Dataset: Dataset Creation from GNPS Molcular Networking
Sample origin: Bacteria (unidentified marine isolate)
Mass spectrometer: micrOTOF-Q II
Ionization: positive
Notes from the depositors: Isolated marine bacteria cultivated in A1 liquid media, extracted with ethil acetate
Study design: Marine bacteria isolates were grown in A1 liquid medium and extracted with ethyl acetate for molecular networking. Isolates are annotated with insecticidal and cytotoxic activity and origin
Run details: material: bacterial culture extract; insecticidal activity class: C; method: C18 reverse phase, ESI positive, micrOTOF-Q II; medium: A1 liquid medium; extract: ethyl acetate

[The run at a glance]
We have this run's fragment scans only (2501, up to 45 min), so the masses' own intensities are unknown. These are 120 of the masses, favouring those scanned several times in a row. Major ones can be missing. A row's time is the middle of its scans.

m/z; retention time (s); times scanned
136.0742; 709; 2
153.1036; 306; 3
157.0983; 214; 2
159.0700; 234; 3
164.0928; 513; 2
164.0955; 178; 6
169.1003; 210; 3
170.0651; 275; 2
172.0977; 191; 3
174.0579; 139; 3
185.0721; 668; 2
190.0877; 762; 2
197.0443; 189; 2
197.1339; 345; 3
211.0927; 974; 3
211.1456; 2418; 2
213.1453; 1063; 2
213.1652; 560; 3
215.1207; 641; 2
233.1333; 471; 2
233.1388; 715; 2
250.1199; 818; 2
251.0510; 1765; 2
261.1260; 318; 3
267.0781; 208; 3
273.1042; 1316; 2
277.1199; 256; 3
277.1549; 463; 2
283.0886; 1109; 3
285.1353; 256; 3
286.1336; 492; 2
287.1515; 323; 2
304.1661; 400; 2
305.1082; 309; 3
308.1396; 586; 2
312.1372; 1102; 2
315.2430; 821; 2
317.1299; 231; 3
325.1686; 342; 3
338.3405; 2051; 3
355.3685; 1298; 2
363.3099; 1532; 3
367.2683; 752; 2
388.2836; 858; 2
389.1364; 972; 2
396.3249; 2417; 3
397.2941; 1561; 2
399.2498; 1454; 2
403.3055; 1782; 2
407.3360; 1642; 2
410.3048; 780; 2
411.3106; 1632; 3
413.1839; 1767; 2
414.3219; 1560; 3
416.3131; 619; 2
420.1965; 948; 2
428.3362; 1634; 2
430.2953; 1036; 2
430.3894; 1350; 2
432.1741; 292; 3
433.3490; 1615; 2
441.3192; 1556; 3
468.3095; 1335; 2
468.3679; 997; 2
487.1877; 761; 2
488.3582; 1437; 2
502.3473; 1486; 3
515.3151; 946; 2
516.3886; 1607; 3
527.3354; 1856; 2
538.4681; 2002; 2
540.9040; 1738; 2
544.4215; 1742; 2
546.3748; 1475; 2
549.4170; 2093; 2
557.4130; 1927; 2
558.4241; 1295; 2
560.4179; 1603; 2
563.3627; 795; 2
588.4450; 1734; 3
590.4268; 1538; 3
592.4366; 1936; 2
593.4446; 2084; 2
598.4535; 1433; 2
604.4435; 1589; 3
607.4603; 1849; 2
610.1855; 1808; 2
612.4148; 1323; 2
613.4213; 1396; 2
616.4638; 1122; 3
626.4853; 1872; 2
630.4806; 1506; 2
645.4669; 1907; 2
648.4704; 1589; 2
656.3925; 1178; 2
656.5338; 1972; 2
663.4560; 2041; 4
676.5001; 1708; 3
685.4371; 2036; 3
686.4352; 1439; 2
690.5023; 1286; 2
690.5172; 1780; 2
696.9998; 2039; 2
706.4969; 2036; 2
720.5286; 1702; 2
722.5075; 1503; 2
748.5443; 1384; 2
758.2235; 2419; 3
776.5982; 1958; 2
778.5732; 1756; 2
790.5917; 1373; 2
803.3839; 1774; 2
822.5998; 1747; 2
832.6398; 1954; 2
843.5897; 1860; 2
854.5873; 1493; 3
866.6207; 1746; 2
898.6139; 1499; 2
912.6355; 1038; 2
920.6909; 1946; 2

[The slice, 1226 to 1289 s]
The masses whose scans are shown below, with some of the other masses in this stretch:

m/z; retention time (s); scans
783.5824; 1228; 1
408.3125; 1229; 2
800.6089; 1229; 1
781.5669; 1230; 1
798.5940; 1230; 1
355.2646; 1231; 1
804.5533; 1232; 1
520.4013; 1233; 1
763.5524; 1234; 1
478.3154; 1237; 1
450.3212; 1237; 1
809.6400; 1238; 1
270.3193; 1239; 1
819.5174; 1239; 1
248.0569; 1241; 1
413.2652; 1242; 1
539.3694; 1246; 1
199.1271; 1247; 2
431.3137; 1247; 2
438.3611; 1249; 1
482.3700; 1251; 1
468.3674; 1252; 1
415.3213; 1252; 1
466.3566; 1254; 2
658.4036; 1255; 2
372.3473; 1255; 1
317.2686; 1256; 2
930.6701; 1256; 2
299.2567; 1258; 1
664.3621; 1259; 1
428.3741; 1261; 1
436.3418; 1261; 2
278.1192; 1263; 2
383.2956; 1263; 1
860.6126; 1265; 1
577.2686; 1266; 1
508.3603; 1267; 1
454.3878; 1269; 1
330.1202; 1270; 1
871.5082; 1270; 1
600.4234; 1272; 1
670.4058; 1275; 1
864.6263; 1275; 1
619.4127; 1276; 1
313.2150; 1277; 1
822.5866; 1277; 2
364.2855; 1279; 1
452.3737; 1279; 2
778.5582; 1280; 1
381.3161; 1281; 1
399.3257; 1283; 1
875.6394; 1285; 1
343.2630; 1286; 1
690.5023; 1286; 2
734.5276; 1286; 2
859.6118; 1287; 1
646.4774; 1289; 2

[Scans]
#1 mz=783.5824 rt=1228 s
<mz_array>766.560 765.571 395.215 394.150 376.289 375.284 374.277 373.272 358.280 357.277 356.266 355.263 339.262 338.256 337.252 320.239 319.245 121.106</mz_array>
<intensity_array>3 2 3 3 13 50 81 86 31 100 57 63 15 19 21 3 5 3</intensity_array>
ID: Tentatively CC(CCC(=O)O)C1CCC2C3C(O)CC4CC(OC(=O)CCC(C)C5CCC6C7C(O)CC8CC(O)CCC8(C)C7CC(O)C56C)CCC4(C)C3CCC12C or a related isomer (C48H78O8, [M+H]+). Estimated probability 0.51.
Possible structures for C48H78O8 [M+H]+ (probability): CC(CCC(=O)O)C1CCC2C3C(O)CC4CC(OC(=O)CCC(C)C5CCC6C7C(O)CC8CC(O)CCC8(C)C7CC(O)C56C)CCC4(C)C3CCC12C 34% | CC(CCC(=O)OC1CCC2(C)C(C1)CC(O)C1C2CC(O)C2(C)C(C(C)CCC(=O)O)CCC12)C1CCC2C3CCC4CC(O)CCC4(C)C3CC(O)C12C 10% | CC(CCC(=O)OC1CCC2(C)C(C1)CC(O)C1C2CC(O)C2(C)C(C(C)CCC(=O)O)CCC12)C1CCC2C3C(O)CC4CC(O)CCC4(C)C3CCC12C 7% | none of these 49%
Peaks: 375.284 = C24H39O3+ | 373.272 = C24H37O3+ | 357.277 = C24H37O2+ | 355.263 = C24H35O2+ | 337.252 = C24H33O+ | 319.245 = C17H35O5+

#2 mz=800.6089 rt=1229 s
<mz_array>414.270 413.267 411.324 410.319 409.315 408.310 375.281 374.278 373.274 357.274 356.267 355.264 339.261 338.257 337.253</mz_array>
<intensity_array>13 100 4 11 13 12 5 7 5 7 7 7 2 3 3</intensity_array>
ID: Appears at about the same time as scan 1, and the two masses fit one molecule, C48H78O8, as [M+H]+ there and [M+NH4]+ here. The ion is then C48H82NO8+.
Possible structures for C48H78O8 [M+NH4]+ (probability): CC(CCC(=O)O)C1CCC2C3C(O)CC4CC(OC(=O)CCC(C)C5CCC6C7C(O)CC8CC(O)CCC8(C)C7CC(O)C56C)CCC4(C)C3CCC12C 31% | CC(CCC(=O)OC1CCC2(C)C(C1)CC(O)C1C2CC(O)C2(C)C(C(C)CCC(=O)O)CCC12)C1CCC2C3C(O)CC4CC(O)CCC4(C)C3CCC12C 11% | CC(CCC(=O)OC1CCC2(C)C(C1)CC(O)C1C2CC(O)C2(C)C(C(C)CCC(=O)O)CCC12)C1CCC2C3CCC4CC(O)CCC4(C)C3CC(O)C12C 8% | none of these 50%
Peaks: 413.267 = C26H37O4+ | 409.315 = C21H45O7+ | 408.310 = C24H42NO4+ | 373.274 = C24H37O3+ | 357.274 = C24H37O2+ | 355.264 = C24H35O2+

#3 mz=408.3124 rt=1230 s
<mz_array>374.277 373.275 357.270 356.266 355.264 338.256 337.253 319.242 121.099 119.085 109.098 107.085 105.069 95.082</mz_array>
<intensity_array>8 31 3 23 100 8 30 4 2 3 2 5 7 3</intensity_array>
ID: Composition C24H42NO4+; not identified further. Estimated probability 1.00. Likely class: Steroids and steroid derivatives.
Peaks: 373.275 = C24H37O3+ | 355.264 = C24H35O2+ | 337.253 = C24H33O+ | 107.085 = C8H11+ | 105.069 = C8H9+

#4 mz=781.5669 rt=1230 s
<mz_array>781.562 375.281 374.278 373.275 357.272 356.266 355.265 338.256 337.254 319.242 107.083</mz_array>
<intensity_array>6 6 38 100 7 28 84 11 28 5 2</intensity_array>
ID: Composition C48H77O8+; not identified further. Estimated probability 1.00. Likely class: Steroids and steroid derivatives.
Peaks: 781.562 = C48H77O8+ precursor | 373.275 = C24H37O3+ | 355.265 = C24H35O2+ | 319.242 = C24H31+

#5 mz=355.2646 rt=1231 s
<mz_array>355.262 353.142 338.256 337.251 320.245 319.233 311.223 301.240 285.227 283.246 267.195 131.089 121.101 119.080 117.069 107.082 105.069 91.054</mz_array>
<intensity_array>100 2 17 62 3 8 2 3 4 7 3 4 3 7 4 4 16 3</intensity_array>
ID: Ion formula probably C24H35O2+. May be an in-source fragment. Estimated probability 0.61.
Peaks: 355.262 = C24H35O2+ precursor | 337.251 = C24H33O+ | 121.101 = C9H13+ | 117.069 = C9H9+ | 105.069 = C8H9+ | 91.054 = C7H7+

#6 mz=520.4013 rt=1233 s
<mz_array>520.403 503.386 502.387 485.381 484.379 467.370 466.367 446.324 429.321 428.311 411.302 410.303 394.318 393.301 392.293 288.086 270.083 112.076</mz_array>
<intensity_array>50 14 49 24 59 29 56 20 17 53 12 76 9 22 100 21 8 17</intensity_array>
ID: Ion formula probably C31H54NO5+. Estimated probability 0.82.
Peaks: 502.387 = C31H52NO4+ | 484.379 = C31H50NO3+ | 467.370 = C28H51O5+ | 466.367 = C31H48NO2+ | 446.324 = C27H44NO4+ | 393.301 = C24H41O4+ | 112.076 = C6H10NO+

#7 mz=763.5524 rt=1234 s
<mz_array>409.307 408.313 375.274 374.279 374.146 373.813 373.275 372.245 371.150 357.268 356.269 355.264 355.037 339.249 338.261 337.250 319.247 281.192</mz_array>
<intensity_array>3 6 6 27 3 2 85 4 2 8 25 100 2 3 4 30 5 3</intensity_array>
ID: Ion formula probably C48H75O7+. This ion alone may not settle the call. Estimated probability 0.58.
Peaks: 375.274 = C20H39O6+ | 373.275 = C24H37O3+ | 355.264 = C24H35O2+ | 337.250 = C24H33O+ | 319.247 = C17H35O5+

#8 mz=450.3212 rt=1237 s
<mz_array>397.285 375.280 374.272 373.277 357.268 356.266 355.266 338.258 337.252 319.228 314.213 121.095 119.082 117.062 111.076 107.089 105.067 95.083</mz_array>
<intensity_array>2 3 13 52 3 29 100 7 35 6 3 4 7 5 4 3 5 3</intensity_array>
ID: Composition C26H44NO5+; not identified further. Estimated probability 0.97. Likely class: Steroids and steroid derivatives.
Peaks: 337.252 = C24H33O+

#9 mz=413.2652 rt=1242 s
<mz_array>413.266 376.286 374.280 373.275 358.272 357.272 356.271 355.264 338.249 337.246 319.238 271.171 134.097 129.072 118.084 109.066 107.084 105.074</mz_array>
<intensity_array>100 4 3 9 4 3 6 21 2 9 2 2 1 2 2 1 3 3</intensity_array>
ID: Ion formula probably C24H38NaO4+. Estimated probability 0.69. Likely class: Steroids and steroid derivatives.
Peaks: 413.266 = C24H38NaO4+ precursor | 373.275 = C24H37O3+ | 355.264 = C24H35O2+ | 337.246 = C22H34NaO+ | 271.171 = C18H23O2+ | 109.066 = C7H9O+

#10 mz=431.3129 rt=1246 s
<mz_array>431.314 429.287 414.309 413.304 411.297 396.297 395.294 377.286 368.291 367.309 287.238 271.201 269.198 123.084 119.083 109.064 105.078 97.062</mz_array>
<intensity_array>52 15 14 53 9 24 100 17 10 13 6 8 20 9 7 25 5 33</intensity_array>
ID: Ion formula probably C27H43O4+. Estimated probability 0.82.
Peaks: 431.314 = C27H43O4+ precursor | 413.304 = C27H41O3+ | 395.294 = C27H39O2+ | 377.286 = C27H37O+ | 287.238 = C20H31O+ | 271.201 = C19H27O+ | 119.083 = C9H11+ | 109.064 = C7H9O+

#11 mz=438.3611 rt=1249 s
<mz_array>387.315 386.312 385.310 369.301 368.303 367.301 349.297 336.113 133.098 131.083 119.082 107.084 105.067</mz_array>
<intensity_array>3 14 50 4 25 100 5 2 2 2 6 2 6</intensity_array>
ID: Ion C26H48NO4+, likely [M+NH4]+ of C26H44O4; structure open. Estimated probability 0.89. Likely class: Steroids and steroid derivatives.
Possible structures for C26H44O4 [M+NH4]+ (probability): CCC(=O)CCC(C)C1CCC2C3C(O)CC4CC(O)CCC4(C)C3CC(O)C12C 18% | CC(CCCC(C)(C)O)C1CCC2C(=CC=C3CC(O)C(O)C(O)C3)CCCC21C 3% | none of these 79%
Peaks: 385.310 = C26H41O2+ | 367.301 = C26H39O+

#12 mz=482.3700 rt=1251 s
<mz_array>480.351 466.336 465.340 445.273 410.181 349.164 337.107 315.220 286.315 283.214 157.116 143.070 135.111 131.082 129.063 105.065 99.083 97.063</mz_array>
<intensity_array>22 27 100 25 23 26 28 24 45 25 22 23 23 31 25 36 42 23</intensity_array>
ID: Mass differences fit NH3 to 465.340. Small ions: 135.111 C5H15N2O2+. Formula: undetermined. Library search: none.

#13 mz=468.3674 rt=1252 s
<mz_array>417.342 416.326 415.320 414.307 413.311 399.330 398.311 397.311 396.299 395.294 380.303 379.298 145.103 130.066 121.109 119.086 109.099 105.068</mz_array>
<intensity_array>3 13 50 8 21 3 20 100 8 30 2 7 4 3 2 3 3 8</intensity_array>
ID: Composition C27H50NO5+; not identified further. Estimated probability 1.00. Likely class: Steroids and steroid derivatives.
Peaks: 415.320 = C27H43O3+ | 397.311 = C27H41O2+ | 379.298 = C27H39O+ | 105.068 = C8H9+

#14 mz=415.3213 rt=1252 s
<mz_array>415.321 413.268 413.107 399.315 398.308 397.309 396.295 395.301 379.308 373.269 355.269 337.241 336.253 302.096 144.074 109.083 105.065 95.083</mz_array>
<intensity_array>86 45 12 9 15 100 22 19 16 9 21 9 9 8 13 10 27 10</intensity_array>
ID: Composition C27H43O3+; not identified further.

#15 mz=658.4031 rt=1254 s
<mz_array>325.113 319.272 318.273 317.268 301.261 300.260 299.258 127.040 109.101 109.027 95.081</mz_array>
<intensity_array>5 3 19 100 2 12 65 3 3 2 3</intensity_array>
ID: Ion formula probably C30H60NO14+.
Peaks: 325.113 = C12H21O10+ | 317.268 = C18H37O4+ | 299.258 = C18H35O3+

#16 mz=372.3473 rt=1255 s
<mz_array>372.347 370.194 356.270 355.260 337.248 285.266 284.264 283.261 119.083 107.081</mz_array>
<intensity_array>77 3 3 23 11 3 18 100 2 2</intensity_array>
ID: Tentatively 2-hexadecanoyloxyethyl-(2-hydroxyethyl)-dimethylazanium, CCCCCCCCCCCCCCCC(=O)OCC[N+](C)(C)CCO or a related isomer (C22H46NO3, [M]+). Estimated probability 0.58. Likely class: Organonitrogen compounds.
Peaks: 372.347 = C22H46NO3+ precursor | 283.261 = C18H35O2+

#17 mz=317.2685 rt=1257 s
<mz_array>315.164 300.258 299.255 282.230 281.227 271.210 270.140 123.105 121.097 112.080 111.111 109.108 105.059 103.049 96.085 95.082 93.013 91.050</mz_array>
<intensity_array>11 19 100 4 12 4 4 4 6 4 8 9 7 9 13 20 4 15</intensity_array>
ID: Ion formula probably C18H37O4+. Estimated probability 0.58.
Peaks: 299.255 = C18H35O3+

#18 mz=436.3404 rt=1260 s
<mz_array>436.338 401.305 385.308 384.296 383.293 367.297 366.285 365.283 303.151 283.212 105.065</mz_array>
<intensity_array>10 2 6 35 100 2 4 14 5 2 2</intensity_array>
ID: Ion C26H46NO4+, likely [M+NH4]+ of C26H42O4; structure open. Estimated probability 0.71.
Peaks: 436.338 = C26H46NO4+ precursor | 383.293 = C26H39O2+ | 365.283 = C26H37O+

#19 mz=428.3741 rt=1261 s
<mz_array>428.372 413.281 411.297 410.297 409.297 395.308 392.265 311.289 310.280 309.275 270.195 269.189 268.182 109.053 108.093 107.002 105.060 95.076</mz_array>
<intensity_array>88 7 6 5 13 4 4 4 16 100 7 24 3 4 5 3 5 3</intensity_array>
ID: Ion formula probably C25H50NO4+. Estimated probability 0.62.
Peaks: 428.372 = C25H50NO4+ precursor | 309.275 = C20H37O2+

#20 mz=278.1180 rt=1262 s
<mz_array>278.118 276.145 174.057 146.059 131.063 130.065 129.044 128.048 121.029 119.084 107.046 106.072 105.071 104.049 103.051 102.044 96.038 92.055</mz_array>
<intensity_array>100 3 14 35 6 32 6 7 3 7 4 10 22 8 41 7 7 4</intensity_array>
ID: Ion formula probably C18H16NO2+. Estimated probability 0.53.
Peaks: 278.118 = C18H16NO2+ precursor | 146.059 = C9H8NO+ | 130.065 = C9H8N+ | 128.048 = C9H6N+ | 121.029 = C7H5O2+ | 119.084 = C9H11+ | 105.071 = C8H9+ | 104.049 = C7H6N+

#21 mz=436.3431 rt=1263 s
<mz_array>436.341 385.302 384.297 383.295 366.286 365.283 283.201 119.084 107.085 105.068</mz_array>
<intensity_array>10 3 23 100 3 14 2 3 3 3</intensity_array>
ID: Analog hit: ChenoDeoxyCholic acid | CC(CCC(=O)O)C1CCC2C3C(O)CC4CC(O)CCC4(C)C3CCC12C | [M+NH4]+ | delta +26.0157 | +C2H2. So [M+NH4]+ of C26H42O4. The formula is firmer than the structure.
Peaks: 436.341 = C26H46NO4+ precursor | 383.295 = C26H39O2+ | 365.283 = C26H37O+ | 119.084 = C9H11+ | 107.085 = C8H11+ | 105.068 = C8H9+

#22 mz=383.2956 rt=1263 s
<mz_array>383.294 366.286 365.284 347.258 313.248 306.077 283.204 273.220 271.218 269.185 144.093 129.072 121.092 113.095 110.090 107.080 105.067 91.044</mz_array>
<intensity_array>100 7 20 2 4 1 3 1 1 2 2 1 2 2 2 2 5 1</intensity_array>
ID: Comes out with scan 18, and the two masses fit one molecule, C26H42O4, as [M+NH4]+ there and [M+H-2H2O]+ here. So this ion is probably C26H39O2+.
Peaks: 383.294 = C26H39O2+ precursor | 365.284 = C26H37O+ | 313.248 = C22H33O+ | 283.204 = C20H27O+ | 273.220 = C19H29O+ | 113.095 = C7H13O+

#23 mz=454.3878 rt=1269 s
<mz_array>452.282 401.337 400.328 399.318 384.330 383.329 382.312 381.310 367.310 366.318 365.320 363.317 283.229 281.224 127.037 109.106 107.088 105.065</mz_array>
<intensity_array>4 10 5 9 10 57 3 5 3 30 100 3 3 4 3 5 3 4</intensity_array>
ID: Ion formula probably C27H52NO4+. Estimated probability 0.68. Likely class: Steroids and steroid derivatives.
Peaks: 401.337 = C27H45O2+ | 383.329 = C27H43O+ | 366.318 = C26H40N+ | 365.320 = C27H41+

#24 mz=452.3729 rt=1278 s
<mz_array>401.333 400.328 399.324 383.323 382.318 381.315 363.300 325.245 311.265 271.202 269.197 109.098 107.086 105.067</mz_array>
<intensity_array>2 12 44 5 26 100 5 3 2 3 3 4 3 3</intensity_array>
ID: Ion formula probably C27H50NO4+. Estimated probability 0.66.
Possible structures for C27H46O4 [M+NH4]+ (probability): 7alpha,12alpha,24-trihydroxy-5beta-cholestan-3-one, CC(C)C(O)CCC(C)C1CCC2C3C(O)CC4CC(=O)CCC4(C)C3CC(O)C12C 4% | 5alpha-Cholest-25-ene-3alpha,7alpha,12alpha,26-tetrol, CC(=CO)CCCC(C)C1CCC2C3C(O)CC4CC(O)CCC4(C)C3CC(O)C12C 4% | 3alpha,12alpha,25-Trihydroxy-5beta-cholestan-7-one, CC(CCCC(C)(C)O)C1CCC2C3C(=O)CC4CC(O)CCC4(C)C3CC(O)C12C 3% | none of these 89%
Peaks: 399.324 = C27H43O2+ | 381.315 = C27H41O+ | 363.300 = C27H39+

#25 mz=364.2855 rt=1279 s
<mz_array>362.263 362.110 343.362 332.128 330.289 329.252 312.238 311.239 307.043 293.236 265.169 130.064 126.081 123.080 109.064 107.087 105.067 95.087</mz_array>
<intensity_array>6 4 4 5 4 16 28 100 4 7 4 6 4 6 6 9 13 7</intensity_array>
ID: Ion formula probably C22H38NO3+.

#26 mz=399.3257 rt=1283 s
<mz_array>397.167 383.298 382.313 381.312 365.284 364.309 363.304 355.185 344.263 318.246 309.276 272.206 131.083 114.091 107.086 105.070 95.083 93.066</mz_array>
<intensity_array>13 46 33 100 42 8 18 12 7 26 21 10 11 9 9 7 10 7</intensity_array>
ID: Ion formula probably C27H43O2+. Estimated probability 0.76.
Possible structures for C27H44O3 [M+H-H2O]+ (probability): Calcitriol, C=C1C(=CC=C2CCCC3(C)C2CCC3C(C)CCCC(C)(C)O)CC(O)CC1O 18% | Secalciferol, C=C1CCC(O)CC1=CC=C1CCCC2(C)C1CCC2C(C)CCC(O)C(C)(C)O 9% | Tacalcitol, C=C1C(=CC=C2CCCC3(C)C2CCC3C(C)CCC(O)C(C)C)CC(O)CC1O 3% | none of these 70%
Peaks: 381.312 = C27H41O+ | 365.284 = C26H37O+ | 363.304 = C27H39+ | 309.276 = C20H37O2+ | 131.083 = C10H11+ | 107.086 = C8H11+ | 105.070 = C8H9+

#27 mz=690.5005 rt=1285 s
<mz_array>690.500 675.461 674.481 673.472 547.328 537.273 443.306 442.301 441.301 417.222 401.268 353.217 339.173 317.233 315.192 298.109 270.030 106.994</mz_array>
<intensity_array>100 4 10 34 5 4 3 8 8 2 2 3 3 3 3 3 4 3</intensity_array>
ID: Mass differences fit NH3 to 673.472. Candidate ion formulas, none certain: C46H64N3O2+ 0.23. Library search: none.

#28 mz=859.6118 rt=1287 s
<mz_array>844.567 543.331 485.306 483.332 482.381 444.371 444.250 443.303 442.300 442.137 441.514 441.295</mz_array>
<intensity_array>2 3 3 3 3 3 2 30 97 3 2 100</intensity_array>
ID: Composition C52H84NaO8+; not identified further. Estimated probability 0.99. Likely class: Benzene and substituted derivatives.

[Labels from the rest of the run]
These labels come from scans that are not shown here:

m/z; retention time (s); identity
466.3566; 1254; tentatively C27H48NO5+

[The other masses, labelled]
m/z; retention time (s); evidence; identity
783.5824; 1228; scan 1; tentatively CC(CCC(=O)O)C1CCC2C3C(O)CC4CC(OC(=O)CCC(C)C5CCC6C7C(O)CC8CC(O)CCC8(C)C7CC(O)C56C)CCC4(C)C3CCC12C or an isomer, C48H78O8 [M+H]+
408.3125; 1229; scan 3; C24H42NO4+
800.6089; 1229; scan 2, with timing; probably [M+NH4]+ of the molecule that gives 783.5824 (C48H78O8)
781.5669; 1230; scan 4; C48H77O8+
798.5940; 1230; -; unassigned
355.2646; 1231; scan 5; tentatively C24H35O2+
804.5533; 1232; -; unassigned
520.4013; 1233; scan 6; tentatively C31H54NO5+
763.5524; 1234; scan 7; tentatively C48H75O7+
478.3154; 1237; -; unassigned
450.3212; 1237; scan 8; C26H44NO5+
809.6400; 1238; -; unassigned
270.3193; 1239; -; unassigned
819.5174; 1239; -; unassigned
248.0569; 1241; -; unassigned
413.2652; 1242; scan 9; tentatively C24H38NaO4+
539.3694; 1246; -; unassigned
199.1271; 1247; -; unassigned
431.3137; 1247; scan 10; tentatively C27H43O4+
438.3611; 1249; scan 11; probably C26H44O4 [M+NH4]+
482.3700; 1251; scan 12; unassigned
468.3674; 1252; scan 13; C27H50NO5+
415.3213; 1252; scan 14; probably C27H43O3+
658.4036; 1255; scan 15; tentatively C30H60NO14+
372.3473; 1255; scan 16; tentatively 2-hexadecanoyloxyethyl-(2-hydroxyethyl)-dimethylazanium or an isomer, C22H46NO3 [M]+
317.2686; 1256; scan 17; tentatively C18H37O4+
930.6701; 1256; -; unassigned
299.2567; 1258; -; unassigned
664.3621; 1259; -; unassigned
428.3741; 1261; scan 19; tentatively C25H50NO4+
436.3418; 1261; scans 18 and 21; probably C26H42O4 [M+NH4]+
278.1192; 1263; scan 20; tentatively C18H16NO2+
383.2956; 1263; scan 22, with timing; probably [M+H-2H2O]+ of the molecule that gives 436.3418 (C26H42O4)
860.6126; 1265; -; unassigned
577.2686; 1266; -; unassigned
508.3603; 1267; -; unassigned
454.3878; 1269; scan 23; tentatively C27H52NO4+
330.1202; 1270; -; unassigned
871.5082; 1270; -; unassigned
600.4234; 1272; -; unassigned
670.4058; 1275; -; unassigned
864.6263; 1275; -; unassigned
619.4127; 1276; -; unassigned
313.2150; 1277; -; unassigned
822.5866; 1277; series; likely an ethoxylated polymer, in a series with steps of C2H4O
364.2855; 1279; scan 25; tentatively C22H38NO3+
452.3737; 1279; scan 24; tentatively C27H50NO4+
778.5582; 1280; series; likely an ethoxylated polymer, in a series with steps of C2H4O
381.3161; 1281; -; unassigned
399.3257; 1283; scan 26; tentatively C27H43O2+
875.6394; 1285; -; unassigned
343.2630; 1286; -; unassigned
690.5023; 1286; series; likely an ethoxylated polymer, in a series with steps of C2H4O
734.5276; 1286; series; likely an ethoxylated polymer, in a series with steps of C2H4O
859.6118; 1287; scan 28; C52H84NaO8+
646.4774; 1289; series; likely an ethoxylated polymer, in a series with steps of C2H4O

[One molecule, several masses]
- At 1228 s, 2 masses probably come from one molecule, tentatively CC(CCC(=O)O)C1CCC2C3C(O)CC4CC(OC(=O)CCC(C)C5CCC6C7C(O)CC8CC(O)CCC8(C)C7CC(O)C56C)CCC4(C)C3CCC12C or an isomer (C48H78O8): 783.5824 [M+H]+ and 800.6089 [M+NH4]+.
- At 1261 s, 2 masses probably come from one molecule, C26H42O4: 436.3418 [M+NH4]+ and 383.2956 [M+H-2H2O]+.